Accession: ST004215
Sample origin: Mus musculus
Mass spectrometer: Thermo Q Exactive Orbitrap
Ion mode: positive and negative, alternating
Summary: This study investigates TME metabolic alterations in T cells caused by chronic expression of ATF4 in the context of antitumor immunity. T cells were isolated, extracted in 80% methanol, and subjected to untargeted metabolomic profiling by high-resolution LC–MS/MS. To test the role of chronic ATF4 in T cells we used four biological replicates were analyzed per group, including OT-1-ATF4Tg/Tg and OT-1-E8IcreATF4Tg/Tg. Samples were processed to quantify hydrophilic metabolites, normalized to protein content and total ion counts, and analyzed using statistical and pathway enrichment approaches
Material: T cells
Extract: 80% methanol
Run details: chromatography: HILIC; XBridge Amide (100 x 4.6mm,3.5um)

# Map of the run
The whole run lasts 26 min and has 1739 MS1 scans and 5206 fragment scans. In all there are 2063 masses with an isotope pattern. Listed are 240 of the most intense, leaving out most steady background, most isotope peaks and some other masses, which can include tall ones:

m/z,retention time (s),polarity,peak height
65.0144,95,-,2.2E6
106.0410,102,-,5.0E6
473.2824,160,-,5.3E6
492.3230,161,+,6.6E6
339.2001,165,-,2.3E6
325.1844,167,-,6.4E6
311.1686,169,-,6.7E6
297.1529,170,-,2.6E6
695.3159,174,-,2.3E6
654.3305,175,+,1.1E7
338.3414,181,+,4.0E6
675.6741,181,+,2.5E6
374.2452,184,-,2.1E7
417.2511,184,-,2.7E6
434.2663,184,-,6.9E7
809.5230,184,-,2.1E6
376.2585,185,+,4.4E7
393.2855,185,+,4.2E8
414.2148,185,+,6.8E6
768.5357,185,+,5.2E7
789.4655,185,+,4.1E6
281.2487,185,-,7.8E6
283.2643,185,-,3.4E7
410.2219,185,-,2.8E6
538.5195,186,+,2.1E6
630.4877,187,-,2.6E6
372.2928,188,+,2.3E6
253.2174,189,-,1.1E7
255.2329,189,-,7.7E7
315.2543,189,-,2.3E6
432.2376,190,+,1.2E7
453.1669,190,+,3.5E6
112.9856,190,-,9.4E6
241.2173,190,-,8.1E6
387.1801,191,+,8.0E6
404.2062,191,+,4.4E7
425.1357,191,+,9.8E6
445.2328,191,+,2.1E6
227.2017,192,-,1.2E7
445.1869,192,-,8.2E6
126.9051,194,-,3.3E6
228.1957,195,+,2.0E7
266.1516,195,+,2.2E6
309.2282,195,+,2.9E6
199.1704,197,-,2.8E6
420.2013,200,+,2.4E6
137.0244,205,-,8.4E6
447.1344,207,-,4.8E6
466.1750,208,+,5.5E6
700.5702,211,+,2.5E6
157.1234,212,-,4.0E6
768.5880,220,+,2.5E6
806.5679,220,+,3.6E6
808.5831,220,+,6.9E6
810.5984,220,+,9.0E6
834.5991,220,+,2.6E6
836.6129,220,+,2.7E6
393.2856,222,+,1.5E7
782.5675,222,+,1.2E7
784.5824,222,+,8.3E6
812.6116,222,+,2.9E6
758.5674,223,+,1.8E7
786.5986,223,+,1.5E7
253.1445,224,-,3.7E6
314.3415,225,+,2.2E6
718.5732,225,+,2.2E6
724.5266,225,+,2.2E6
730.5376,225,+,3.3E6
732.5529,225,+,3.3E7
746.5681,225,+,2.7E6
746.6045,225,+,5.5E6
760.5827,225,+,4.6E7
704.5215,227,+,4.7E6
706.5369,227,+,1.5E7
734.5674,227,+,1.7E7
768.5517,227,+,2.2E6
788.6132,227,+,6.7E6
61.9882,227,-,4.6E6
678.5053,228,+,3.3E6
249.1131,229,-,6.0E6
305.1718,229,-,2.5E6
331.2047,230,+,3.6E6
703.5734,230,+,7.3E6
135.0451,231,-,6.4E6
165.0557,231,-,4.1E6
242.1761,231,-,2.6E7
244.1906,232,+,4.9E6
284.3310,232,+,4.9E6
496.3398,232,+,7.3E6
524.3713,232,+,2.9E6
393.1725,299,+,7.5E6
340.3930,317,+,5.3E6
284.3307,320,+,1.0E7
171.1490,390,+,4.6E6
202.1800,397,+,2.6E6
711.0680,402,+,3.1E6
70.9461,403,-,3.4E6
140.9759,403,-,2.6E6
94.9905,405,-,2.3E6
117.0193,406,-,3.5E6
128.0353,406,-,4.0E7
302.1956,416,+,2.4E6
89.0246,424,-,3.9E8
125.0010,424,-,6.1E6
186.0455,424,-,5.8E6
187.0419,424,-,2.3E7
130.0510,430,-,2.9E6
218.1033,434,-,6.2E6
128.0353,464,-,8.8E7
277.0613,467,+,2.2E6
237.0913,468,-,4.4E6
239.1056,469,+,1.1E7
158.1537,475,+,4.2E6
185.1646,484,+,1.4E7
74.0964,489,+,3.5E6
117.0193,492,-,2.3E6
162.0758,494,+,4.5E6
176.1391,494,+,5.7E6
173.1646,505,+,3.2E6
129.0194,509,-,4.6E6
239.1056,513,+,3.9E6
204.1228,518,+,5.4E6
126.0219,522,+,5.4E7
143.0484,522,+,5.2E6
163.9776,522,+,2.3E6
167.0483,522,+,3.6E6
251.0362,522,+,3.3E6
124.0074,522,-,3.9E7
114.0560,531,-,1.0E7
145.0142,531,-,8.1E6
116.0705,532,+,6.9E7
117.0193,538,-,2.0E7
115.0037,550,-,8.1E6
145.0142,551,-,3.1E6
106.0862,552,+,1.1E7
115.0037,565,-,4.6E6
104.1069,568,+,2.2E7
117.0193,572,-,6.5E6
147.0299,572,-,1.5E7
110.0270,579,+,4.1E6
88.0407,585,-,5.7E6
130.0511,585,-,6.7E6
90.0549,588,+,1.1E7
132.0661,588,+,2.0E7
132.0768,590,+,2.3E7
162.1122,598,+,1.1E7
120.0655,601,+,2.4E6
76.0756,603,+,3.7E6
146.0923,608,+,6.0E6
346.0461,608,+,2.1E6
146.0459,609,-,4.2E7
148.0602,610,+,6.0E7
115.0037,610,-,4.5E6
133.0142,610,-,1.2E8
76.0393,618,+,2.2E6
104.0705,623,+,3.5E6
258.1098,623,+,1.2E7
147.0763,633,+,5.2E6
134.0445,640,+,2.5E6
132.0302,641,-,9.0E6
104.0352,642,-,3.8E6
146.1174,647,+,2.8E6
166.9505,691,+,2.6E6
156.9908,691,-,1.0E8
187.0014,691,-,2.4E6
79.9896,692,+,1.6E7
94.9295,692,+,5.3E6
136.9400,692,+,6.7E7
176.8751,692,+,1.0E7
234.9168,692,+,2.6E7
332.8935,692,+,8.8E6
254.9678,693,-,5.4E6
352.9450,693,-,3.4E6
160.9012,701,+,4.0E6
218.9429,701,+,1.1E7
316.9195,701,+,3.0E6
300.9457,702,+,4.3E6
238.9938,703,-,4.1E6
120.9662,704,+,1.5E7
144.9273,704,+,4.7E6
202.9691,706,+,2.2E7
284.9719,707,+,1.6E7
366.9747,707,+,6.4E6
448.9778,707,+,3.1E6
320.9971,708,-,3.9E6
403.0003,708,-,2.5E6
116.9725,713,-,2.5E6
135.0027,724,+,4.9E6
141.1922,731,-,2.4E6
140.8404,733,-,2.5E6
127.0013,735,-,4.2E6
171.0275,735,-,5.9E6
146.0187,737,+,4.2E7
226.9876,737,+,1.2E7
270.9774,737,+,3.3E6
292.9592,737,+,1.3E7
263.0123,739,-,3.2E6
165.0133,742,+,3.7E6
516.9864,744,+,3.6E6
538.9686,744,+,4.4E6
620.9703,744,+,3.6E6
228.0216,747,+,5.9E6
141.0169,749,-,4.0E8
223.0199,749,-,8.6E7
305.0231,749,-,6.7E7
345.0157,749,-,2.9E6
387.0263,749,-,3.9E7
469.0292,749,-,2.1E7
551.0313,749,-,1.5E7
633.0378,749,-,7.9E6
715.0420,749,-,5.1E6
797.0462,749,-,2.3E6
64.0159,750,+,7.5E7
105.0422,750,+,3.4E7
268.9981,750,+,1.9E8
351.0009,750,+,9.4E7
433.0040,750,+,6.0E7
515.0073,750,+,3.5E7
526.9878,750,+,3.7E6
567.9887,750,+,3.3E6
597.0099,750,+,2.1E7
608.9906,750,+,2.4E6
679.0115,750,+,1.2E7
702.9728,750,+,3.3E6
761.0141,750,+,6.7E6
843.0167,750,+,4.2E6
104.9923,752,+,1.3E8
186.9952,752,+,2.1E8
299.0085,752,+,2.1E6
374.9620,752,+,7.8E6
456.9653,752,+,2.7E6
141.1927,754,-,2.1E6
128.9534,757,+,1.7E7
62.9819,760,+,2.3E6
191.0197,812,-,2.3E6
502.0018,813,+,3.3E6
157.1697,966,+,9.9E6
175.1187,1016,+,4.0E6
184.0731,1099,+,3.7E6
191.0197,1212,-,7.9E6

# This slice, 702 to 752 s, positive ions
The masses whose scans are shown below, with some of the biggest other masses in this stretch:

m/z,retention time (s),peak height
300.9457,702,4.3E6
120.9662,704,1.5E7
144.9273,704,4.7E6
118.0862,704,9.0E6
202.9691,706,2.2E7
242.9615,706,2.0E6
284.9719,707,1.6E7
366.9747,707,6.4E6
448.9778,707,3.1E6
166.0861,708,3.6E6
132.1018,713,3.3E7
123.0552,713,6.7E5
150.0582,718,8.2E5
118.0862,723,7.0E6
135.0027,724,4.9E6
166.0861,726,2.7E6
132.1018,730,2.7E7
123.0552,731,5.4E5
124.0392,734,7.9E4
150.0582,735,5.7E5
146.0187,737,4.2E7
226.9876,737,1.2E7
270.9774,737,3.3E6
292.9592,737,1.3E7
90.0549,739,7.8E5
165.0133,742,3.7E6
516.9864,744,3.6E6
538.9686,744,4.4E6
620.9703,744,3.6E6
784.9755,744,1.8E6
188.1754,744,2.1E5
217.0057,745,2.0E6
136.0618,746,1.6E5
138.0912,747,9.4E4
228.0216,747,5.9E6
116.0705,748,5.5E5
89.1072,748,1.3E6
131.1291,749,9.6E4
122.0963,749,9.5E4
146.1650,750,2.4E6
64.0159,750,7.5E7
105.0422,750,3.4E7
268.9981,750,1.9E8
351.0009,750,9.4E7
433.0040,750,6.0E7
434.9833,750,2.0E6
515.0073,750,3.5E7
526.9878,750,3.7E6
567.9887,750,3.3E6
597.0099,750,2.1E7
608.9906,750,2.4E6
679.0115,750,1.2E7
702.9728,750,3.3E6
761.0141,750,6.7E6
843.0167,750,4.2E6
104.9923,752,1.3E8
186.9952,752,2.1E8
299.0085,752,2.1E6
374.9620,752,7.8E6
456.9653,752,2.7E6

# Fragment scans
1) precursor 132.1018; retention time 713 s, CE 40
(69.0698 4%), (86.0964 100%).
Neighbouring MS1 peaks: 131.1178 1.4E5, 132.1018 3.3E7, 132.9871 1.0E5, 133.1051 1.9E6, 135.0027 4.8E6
Ion C6H14NO2+, likely [M+H]+ of C6H13NO2; structure open. Class: Carboxylic acids and derivatives.
Annotated peaks: 86.0964 C5H12N+ (CH2O2 lost)
Chance of each structure for C6H13NO2 [M+H]+: Leucine, CC(C)CC(N)C(=O)O 0.28 | Isoleucine, CCC(C)C(N)C(=O)O 0.08 | not listed 0.64

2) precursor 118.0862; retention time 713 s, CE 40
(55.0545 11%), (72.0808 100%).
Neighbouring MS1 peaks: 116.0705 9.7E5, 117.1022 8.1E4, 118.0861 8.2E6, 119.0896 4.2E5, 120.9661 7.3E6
Composition C5H12NO2+; not identified further. Class: Carboxylic acids and derivatives.
Annotated peaks: 55.0545 C4H7+ (CH5NO2 lost) | 72.0808 C4H10N+ (CH2O2 lost)

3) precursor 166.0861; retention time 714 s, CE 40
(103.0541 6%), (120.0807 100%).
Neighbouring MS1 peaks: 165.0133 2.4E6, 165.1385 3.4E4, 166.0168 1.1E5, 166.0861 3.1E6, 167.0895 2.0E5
C9H11NO2, seen as [M+H]+; assigned to Phenylalanine, NC(Cc1ccccc1)C(=O)O. Class: Carboxylic acids and derivatives.
Annotated peaks: 103.0541 C8H7+ (CH5NO2 lost) | 120.0807 C8H10N+ phenylalanine immonium
Chance of each structure for C9H11NO2 [M+H]+: Phenylalanine, NC(Cc1ccccc1)C(=O)O 0.94 | not listed 0.06

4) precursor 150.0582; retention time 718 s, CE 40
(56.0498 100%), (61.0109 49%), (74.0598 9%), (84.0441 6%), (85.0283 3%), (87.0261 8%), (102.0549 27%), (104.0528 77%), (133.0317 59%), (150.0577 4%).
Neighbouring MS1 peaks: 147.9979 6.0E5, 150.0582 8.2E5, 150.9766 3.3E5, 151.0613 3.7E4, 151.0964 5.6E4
Putatively Methionine (C5H11NO2S, [M+H]+): CSCCC(N)C(=O)O. Compound class: Organic acids and derivatives / Carboxylic acids and derivatives.
Annotated peaks: 56.0498 C3H6N+ (C2H6O2S lost) | 61.0109 C2H5S+ (C3H7NO2 lost) | 74.0598 C3H8NO+ (C2H4OS lost) | 84.0441 C4H6NO+ | 85.0283 C4H5O2+ | 87.0261 C4H7S+ (CH5NO2 lost) | 102.0549 C4H8NO2+ (CH4S lost) | 104.0528 C4H10NS+ (CH2O2 lost) | 133.0317 C5H9O2S+ (NH3 lost) | 150.0577 C5H12NO2S+ (precursor)

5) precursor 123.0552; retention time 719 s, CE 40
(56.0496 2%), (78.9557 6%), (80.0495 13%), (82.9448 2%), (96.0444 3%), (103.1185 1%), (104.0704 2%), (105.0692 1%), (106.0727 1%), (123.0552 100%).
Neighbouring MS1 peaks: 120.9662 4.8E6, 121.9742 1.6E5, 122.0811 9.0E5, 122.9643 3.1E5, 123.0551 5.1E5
C6H6N2O, seen as [M+H]+; assigned to Nicotinamide, NC(=O)c1cccnc1. Class: Pyridines and derivatives.
Annotated peaks: 56.0496 C3H6N+ (C3HNO lost) | 80.0495 C5H6N+ (HNCO lost) | 96.0444 C5H6NO+ (HCN lost) | 123.0552 C6H7N2O+ (precursor)
Chance of each structure for C6H6N2O [M+H]+: Nicotinamide, NC(=O)c1cccnc1 0.92 | not listed 0.08

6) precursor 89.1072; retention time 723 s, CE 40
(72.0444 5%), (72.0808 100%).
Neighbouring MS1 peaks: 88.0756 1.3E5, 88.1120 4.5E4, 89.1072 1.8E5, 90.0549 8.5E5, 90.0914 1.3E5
Ion C4H13N2+, likely [M+H]+ of C4H12N2; structure open. Class: Organonitrogen compounds.
Annotated peaks: 72.0808 C4H10N+ (NH3 lost)
Chance of each structure for C4H12N2 [M+H]+: Putrescine, NCCCCN 0.08 | 1,1-Dimethylethylenediamine, CN(C)CCN 0.06 | N'-methylpropane-1,3-diamine, CNCCCN 0.04 | N-Ethylethylenediamine, CCNCCN 0.04 | not listed 0.78

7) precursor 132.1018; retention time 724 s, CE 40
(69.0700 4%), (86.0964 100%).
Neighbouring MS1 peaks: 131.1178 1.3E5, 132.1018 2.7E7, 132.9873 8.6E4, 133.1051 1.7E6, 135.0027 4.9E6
Ion C6H14NO2+, likely [M+H]+ of C6H13NO2; structure open. Class: Carboxylic acids and derivatives.
Annotated peaks: 86.0964 C5H12N+ (CH2O2 lost)
Chance of each structure for C6H13NO2 [M+H]+: Leucine, CC(C)CC(N)C(=O)O 0.28 | Isoleucine, CCC(C)C(N)C(=O)O 0.08 | not listed 0.64

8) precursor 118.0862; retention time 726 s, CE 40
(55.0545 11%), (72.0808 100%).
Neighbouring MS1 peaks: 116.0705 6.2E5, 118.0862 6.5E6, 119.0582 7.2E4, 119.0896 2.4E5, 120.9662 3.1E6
Composition C5H12NO2+; not identified further. Class: Carboxylic acids and derivatives.
Annotated peaks: 55.0545 C4H7+ (CH5NO2 lost) | 72.0808 C4H10N+ (CH2O2 lost)

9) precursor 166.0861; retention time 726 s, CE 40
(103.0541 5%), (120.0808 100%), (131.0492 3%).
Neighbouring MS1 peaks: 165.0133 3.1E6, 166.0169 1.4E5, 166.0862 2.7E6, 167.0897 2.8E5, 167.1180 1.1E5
[M+H]+ of Phenylalanine (C9H11NO2); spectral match. NC(Cc1ccccc1)C(=O)O. (Organic acids and derivatives / Carboxylic acids and derivatives).
Annotated peaks: 103.0541 C8H7+ (CH5NO2 lost) | 120.0808 C8H10N+ (CH2O2 lost) | 131.0492 C9H7O+ (H2O + NH3 lost)

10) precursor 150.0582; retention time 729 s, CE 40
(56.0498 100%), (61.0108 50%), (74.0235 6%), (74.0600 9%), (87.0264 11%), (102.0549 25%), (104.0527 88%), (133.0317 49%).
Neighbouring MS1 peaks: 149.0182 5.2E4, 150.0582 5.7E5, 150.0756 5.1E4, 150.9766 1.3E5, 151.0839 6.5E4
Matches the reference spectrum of Methionine. Formula C5H11NO2S, ion [M+H]+, structure CSCCC(N)C(=O)O. Class: Carboxylic acids and derivatives.
Annotated peaks: 56.0498 C3H6N+ (C2H6O2S lost) | 61.0108 C2H5S+ (C3H7NO2 lost) | 74.0235 C2H4NO2+ (C3H8S lost) | 74.0600 C3H8NO+ (C2H4OS lost) | 87.0264 C4H7S+ (CH5NO2 lost) | 102.0549 C4H8NO2+ (CH4S lost) | 104.0527 C4H10NS+ (CH2O2 lost) | 133.0317 C5H9O2S+ (NH3 lost)

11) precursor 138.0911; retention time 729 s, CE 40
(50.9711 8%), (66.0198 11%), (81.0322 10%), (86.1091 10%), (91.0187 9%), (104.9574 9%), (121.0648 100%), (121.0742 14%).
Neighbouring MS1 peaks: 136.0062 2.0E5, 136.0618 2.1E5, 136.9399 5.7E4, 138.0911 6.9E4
Composition C8H12NO+; not identified further.
Annotated peaks: 121.0648 C8H9O+ (NH3 lost)

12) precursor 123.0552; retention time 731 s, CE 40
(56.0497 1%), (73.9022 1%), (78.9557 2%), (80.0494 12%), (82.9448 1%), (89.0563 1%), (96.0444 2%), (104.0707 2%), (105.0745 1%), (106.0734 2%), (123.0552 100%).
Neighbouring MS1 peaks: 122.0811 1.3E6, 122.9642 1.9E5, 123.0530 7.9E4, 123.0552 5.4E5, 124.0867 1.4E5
C6H6N2O, seen as [M+H]+; assigned to Nicotinamide, NC(=O)c1cccnc1. Class: Pyridines and derivatives.
Annotated peaks: 56.0497 C3H6N+ (C3HNO lost) | 80.0494 C5H6N+ (HNCO lost) | 96.0444 C5H6NO+ (HCN lost) | 123.0552 C6H7N2O+ (precursor)
Chance of each structure for C6H6N2O [M+H]+: Nicotinamide, NC(=O)c1cccnc1 0.92 | not listed 0.08

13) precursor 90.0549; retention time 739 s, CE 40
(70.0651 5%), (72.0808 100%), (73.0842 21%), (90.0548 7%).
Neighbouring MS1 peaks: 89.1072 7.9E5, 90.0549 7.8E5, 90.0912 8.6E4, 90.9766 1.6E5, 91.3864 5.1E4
Composition C3H8NO2+; not identified further. Much of the strong signal is not assigned to this ion.

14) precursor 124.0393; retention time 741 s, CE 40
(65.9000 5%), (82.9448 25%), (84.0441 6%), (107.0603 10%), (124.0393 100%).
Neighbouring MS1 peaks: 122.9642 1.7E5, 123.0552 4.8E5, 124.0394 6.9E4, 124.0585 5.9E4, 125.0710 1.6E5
Composition C6H6NO2+; not identified further. A better scan would help confirm this.

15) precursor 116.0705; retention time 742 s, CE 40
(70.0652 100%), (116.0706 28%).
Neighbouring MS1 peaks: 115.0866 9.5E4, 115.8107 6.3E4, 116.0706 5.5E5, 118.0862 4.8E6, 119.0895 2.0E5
Likely Proline, O=C(O)C1CCCN1 or a close isomer (C5H9NO2, [M+H]+). Class: Carboxylic acids and derivatives.
Annotated peaks: 70.0652 C4H8N+ (CH2O2 lost) | 116.0706 C5H10NO2+ (precursor)
Chance of each structure for C5H9NO2 [M+H]+: Proline, O=C(O)C1CCCN1 0.46 | not listed 0.54

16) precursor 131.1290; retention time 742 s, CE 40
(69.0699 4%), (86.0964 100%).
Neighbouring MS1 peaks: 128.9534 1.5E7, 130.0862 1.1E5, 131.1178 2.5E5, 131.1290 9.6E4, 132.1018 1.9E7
Ion C5H15N4+, likely [M+H]+ of C5H14N4; structure open. The spectrum may be mixed.

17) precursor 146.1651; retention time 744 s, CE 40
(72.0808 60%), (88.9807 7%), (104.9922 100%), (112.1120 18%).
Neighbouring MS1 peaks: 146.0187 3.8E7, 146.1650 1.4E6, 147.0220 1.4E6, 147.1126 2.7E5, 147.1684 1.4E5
Ion formula probably C7H20N3+. Much of the strong signal is not assigned to this ion. The spectrum may be mixed.

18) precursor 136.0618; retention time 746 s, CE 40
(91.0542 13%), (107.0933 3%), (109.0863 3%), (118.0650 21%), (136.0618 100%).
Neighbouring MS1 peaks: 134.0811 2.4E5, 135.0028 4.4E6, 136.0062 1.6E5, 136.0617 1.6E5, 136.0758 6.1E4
Composition C5H6N5+; not identified further. A better scan would help confirm this. The spectrum may be mixed.

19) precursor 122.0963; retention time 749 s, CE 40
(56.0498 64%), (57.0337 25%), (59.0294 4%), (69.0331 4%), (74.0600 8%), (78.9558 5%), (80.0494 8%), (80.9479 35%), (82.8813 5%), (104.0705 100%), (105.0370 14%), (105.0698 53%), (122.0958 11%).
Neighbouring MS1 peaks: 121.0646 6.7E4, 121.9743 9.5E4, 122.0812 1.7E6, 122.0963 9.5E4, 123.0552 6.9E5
Composition C8H12N+; not identified further. The spectrum may be mixed.

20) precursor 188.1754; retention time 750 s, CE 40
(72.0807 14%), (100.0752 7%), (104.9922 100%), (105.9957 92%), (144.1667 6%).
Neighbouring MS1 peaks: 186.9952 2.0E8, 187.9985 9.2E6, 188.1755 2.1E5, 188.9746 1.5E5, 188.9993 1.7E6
Ion formula probably C9H22N3O+. Much of the strong signal is not assigned to this ion. The spectrum may be mixed.

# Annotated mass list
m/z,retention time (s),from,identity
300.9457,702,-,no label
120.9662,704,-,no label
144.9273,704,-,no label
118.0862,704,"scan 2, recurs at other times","C5H12NO2+ (perhaps background, or a peak's tail)"
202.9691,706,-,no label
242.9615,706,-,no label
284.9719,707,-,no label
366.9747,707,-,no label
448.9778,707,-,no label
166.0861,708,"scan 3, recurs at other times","Phenylalanine, C9H11NO2 [M+H]+ (perhaps background, or a peak's tail)"
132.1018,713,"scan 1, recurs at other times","probably C6H13NO2 [M+H]+ (perhaps background, or a peak's tail)"
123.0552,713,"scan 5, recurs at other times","Nicotinamide, C6H6N2O [M+H]+ (perhaps background, or a peak's tail)"
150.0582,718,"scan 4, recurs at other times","putatively Methionine, C5H11NO2S [M+H]+ (perhaps background, or a peak's tail)"
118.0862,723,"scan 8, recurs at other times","C5H12NO2+ (perhaps background, or a peak's tail)"
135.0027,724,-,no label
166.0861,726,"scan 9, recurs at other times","putatively Phenylalanine, C9H11NO2 [M+H]+ (perhaps background, or a peak's tail)"
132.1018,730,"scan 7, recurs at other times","probably C6H13NO2 [M+H]+ (perhaps background, or a peak's tail)"
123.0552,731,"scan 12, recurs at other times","Nicotinamide, C6H6N2O [M+H]+ (perhaps background, or a peak's tail)"
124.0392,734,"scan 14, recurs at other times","probably C6H6NO2+ (perhaps background, or a peak's tail)"
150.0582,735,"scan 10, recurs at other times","putatively Methionine, C5H11NO2S [M+H]+ (perhaps background, or a peak's tail)"
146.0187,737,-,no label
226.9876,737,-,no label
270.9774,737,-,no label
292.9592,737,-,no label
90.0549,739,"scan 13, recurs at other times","probably C3H8NO2+ (the spectrum may be mixed) (perhaps background, or a peak's tail)"
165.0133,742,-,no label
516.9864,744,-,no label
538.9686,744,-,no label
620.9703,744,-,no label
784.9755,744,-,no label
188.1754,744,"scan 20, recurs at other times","tentatively C9H22N3O+ (the spectrum may be mixed) (perhaps background, or a peak's tail)"
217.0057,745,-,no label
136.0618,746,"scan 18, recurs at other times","probably C5H6N5+ (the spectrum may be mixed) (perhaps background, or a peak's tail)"
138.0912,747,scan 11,C8H12NO+
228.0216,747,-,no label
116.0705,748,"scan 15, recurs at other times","likely Proline or an isomer, C5H9NO2 [M+H]+ (perhaps background, or a peak's tail)"
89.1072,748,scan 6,probably C4H12N2 [M+H]+
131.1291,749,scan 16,probably C5H14N4 [M+H]+ (the spectrum may be mixed)
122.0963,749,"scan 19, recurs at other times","probably C8H12N+ (the spectrum may be mixed) (perhaps background, or a peak's tail)"
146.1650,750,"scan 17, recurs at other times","tentatively C7H20N3+ (the spectrum may be mixed) (perhaps background, or a peak's tail)"
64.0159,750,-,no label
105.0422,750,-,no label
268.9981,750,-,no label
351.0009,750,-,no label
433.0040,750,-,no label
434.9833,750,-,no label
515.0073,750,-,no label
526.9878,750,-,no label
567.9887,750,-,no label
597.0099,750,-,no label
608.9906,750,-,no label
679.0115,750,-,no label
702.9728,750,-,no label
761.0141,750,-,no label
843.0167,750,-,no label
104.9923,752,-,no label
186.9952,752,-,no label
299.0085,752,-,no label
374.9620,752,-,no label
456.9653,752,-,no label